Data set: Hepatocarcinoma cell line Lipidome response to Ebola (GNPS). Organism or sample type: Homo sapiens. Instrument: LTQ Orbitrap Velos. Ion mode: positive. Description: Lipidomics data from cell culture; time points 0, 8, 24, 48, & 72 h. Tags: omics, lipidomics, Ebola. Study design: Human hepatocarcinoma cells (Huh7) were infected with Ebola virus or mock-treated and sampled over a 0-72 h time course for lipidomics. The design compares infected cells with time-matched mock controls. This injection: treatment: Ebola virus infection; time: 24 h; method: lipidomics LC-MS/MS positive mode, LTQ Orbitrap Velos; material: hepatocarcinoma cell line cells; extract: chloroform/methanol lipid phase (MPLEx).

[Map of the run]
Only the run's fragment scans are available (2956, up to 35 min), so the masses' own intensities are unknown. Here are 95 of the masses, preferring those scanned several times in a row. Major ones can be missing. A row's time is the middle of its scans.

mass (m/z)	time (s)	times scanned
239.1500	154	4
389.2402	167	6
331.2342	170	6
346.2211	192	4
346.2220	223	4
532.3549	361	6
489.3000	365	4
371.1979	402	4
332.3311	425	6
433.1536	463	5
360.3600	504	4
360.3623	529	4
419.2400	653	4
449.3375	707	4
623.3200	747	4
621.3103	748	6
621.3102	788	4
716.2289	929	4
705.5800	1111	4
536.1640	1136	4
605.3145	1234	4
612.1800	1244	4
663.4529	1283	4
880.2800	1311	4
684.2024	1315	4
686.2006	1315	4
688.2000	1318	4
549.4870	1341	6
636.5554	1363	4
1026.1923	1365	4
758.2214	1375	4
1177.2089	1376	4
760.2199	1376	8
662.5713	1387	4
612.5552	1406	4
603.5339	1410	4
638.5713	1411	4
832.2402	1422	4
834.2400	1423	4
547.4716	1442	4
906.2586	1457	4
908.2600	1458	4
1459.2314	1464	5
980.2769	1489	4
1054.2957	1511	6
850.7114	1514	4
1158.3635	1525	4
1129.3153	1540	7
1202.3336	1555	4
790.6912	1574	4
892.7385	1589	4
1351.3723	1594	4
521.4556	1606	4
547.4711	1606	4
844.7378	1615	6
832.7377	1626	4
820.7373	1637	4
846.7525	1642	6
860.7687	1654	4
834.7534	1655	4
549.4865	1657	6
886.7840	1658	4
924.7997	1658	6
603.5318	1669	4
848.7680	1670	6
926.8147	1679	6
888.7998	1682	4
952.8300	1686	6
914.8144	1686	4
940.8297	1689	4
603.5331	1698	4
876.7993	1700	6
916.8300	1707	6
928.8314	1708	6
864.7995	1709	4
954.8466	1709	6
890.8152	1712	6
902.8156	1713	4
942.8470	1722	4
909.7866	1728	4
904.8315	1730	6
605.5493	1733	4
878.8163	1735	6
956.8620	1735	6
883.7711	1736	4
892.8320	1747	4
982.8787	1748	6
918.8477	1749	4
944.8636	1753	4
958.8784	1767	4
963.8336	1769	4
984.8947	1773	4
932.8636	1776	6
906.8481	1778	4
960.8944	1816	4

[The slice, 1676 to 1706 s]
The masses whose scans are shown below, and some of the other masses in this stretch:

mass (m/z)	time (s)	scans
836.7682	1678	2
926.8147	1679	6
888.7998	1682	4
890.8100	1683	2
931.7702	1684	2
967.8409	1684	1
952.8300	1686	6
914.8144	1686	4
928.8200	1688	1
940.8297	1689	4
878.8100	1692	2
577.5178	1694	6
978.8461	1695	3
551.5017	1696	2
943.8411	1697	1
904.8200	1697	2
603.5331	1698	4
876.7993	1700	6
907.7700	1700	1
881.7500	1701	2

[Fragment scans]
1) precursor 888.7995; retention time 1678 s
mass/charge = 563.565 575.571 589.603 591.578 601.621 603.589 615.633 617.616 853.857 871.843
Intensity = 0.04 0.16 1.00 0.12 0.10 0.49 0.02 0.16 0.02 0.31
The ion is C56H106NO6+. A better scan would help confirm this.

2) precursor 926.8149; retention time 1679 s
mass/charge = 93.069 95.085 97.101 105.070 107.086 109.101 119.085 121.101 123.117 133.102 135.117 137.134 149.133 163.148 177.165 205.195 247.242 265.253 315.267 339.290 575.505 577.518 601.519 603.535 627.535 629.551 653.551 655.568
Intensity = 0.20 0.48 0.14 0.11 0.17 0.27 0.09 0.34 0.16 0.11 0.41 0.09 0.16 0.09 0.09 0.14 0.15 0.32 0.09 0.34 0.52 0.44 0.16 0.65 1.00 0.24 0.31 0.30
Level 3: TG 56:5 | C59H104O6 | [M+NH4]+.
Peak assignments: 93.069 C7H9+ | 95.085 C7H11+ | 97.101 C7H13+ | 105.070 C8H9+ | 107.086 C8H11+ | 109.101 C8H13+ | 119.085 C9H11+ | 121.101 C9H13+ | 123.117 C9H15+ | 133.102 C10H13+ | 135.117 C10H15+ | 149.133 C11H17+ | 163.148 C12H19+ | 177.165 C13H21+ | 205.195 C15H25+ | 247.242 C18H31+ | 265.253 C18H33O+ | 339.290 C21H39O3+ | 575.505 C37H67O4+ | 577.518 C37H69O4+ | 601.519 C39H69O4+ | 603.535 C39H71O4+ | 627.535 C41H71O4+ | 629.551 C41H73O4+ | 653.551 C43H73O4+ | 655.568 C43H75O4+

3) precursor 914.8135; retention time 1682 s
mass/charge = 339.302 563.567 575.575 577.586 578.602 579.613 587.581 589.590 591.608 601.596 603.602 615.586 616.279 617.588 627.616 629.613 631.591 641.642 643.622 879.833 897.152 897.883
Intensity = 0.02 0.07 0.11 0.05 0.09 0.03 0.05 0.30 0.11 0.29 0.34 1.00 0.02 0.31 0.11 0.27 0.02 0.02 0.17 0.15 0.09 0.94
Ion formula probably C58H108NO6+. A better scan would help confirm this.

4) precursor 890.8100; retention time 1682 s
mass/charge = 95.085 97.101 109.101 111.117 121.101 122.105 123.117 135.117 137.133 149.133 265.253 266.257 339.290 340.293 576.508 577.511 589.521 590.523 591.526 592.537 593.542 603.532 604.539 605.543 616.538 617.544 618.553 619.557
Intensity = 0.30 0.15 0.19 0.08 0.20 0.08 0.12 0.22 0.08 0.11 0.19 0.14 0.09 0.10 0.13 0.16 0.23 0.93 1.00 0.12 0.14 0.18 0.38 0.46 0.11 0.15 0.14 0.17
Ion formula probably C56H106NO6+. What was isolated is the M+2 isotope of that ion.

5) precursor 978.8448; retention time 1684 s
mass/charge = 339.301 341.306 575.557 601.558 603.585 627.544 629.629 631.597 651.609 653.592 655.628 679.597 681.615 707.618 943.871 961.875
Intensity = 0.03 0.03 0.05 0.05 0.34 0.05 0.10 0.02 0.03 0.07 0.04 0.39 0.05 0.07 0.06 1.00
Ion formula probably C63H112NO6+. Some main peaks are unassigned, so the spectrum may be mixed.

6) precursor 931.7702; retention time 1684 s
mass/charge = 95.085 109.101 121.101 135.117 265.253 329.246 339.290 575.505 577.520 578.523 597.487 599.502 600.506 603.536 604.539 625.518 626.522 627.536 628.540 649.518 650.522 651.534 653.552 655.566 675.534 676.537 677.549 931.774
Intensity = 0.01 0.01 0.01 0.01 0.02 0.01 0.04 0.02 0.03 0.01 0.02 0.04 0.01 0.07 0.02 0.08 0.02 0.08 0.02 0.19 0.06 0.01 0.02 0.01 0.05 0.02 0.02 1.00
Elutes with scan 2, and together they fit one molecule, C59H104O6, as [M+NH4]+ there and [M+Na]+ here. So this ion is probably C59H104NaO6+.
Peak assignments: 95.085 C7H11+ | 109.101 C8H13+ | 121.101 C9H13+ | 135.117 C10H15+ | 265.253 C18H33O+ | 329.246 C20H34NaO2+ | 339.290 C21H39O3+ | 575.505 C37H67O4+ | 577.520 C37H69O4+ | 603.536 C39H71O4+ | 627.536 C41H71O4+ | 653.552 C43H73O4+ | 675.534 C43H72NaO4+ | 931.774 precursor

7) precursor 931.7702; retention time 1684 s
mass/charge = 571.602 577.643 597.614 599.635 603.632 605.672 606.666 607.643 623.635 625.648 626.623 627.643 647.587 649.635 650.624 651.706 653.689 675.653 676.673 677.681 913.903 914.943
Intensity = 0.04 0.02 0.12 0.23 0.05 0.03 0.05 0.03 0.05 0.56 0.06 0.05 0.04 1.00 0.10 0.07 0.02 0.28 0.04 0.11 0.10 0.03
Elutes with scan 2, and the two masses fit one molecule, C59H104O6, as [M+NH4]+ there and [M+Na]+ here. The ion is then C59H104NaO6+.

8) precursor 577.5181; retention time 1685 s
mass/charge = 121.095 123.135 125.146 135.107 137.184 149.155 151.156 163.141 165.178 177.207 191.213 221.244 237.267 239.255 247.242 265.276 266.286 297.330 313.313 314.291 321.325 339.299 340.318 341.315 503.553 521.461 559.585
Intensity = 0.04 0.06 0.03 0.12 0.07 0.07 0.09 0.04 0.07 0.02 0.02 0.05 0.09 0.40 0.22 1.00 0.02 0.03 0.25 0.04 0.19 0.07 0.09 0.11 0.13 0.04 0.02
Ion formula probably C37H69O4+. A better scan would help confirm this.

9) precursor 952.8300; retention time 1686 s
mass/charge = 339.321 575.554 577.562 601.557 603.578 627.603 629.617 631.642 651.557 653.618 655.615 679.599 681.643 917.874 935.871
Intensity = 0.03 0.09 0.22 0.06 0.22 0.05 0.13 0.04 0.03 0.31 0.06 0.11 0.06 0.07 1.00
The ion is C61H110NO6+. A better scan would help confirm this. Some main peaks are unassigned, so the spectrum may be mixed.

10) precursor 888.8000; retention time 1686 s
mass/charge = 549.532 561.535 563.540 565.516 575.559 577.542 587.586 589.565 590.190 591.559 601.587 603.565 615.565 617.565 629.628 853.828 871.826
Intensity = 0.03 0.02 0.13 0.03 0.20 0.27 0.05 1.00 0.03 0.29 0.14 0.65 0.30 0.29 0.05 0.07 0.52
Ion formula probably C56H106NO6+. A better scan would help confirm this.

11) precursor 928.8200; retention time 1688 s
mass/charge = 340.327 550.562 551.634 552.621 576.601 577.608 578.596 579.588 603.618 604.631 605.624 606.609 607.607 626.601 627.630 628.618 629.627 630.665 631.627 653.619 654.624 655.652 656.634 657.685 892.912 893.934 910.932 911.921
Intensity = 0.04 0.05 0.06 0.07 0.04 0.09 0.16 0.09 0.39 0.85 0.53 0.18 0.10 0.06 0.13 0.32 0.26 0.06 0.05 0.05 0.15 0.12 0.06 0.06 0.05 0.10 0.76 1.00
The ion is C59H108NO6+. What was isolated is the M+2 isotope of that ion.

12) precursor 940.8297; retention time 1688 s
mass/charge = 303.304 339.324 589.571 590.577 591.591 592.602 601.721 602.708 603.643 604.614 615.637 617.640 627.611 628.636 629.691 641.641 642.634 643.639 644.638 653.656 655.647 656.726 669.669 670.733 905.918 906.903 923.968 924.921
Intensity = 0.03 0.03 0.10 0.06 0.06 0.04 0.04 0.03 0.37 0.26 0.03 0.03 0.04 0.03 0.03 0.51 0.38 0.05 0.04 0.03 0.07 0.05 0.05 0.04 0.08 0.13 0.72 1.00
Ion formula probably C60H110NO6+. Some main peaks are unassigned, so the spectrum may be mixed.

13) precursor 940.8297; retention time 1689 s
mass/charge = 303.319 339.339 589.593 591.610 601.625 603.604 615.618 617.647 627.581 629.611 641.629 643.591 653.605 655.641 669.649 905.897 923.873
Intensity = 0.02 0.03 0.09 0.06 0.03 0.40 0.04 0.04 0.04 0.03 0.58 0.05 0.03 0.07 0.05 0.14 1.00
Ion formula probably C60H110NO6+. Some main peaks are unassigned, so the spectrum may be mixed.

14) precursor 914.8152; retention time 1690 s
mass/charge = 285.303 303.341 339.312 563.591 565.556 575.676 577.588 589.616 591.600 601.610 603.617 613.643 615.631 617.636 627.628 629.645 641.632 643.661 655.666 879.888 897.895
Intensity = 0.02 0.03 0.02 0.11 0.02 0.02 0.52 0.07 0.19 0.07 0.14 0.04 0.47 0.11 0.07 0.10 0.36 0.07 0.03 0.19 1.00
Ion formula probably C58H108NO6+.

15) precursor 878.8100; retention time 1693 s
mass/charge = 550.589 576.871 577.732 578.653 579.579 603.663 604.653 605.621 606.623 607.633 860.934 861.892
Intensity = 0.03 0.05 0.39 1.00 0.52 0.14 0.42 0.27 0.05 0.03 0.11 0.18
Ion formula probably C55H106NO6+. What was isolated is the M+2 isotope of that ion.

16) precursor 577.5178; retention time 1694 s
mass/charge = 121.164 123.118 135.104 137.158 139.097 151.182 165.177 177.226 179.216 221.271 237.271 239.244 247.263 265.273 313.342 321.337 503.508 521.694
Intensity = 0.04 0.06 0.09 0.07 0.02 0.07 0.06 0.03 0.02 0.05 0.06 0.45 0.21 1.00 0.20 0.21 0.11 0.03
The ion is C37H69O4+. A better scan would help confirm this.

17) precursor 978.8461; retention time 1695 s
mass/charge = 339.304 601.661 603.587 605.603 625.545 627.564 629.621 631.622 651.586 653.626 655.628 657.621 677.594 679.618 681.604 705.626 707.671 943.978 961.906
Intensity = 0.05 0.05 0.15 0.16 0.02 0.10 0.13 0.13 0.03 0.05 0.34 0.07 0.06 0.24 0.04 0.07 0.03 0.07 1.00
Ion formula probably C63H112NO6+.

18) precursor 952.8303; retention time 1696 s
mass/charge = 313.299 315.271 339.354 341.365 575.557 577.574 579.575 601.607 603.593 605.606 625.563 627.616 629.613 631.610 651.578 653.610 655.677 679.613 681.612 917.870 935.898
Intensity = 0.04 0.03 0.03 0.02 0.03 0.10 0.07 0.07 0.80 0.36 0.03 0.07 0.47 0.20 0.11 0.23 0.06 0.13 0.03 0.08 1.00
Ion formula probably C61H110NO6+. Class: Glycerolipids.
Peak assignments: 629.613 C42H79NO2+• | 653.610 C41H81O5+ | 655.677 C46H87O+

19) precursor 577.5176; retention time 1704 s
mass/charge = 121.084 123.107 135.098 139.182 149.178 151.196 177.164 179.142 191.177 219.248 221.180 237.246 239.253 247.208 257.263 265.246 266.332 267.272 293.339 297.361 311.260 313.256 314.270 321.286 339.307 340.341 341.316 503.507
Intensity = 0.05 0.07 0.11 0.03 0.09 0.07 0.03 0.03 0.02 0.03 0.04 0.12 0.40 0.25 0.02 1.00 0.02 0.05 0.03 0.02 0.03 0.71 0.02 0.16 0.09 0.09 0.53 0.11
Ion formula probably C37H69O4+. A better scan would help confirm this.

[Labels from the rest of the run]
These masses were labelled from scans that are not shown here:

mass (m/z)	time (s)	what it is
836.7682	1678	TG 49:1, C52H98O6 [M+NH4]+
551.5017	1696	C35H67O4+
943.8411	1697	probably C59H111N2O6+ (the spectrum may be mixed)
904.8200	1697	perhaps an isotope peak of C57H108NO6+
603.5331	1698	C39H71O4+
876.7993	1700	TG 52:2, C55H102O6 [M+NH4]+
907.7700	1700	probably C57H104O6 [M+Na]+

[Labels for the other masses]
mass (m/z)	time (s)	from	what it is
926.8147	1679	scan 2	TG 56:5, C59H104O6 [M+NH4]+
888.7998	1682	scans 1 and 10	probably C56H106NO6+
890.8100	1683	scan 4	perhaps an isotope peak of C56H106NO6+
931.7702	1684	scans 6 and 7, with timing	probably [M+Na]+ of the molecule that gives 926.8147 (TG 56:5)
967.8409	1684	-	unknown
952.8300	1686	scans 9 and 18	probably C61H110NO6+ (the spectrum may be mixed)
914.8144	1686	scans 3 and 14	tentatively C58H108NO6+
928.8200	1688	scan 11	perhaps an isotope peak of C59H108NO6+
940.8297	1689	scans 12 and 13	tentatively C60H110NO6+ (the spectrum may be mixed)
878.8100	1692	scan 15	perhaps an isotope peak of C55H106NO6+
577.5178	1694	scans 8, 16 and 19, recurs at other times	tentatively C37H69O4+ (perhaps background, or a peak's tail)
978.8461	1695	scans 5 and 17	tentatively C63H112NO6+ (the spectrum may be mixed)
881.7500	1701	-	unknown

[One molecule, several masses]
- At 1679 s, 2 masses probably come from one molecule, TG 56:5 (C59H104O6): 926.8147 [M+NH4]+ and 931.7702 [M+Na]+.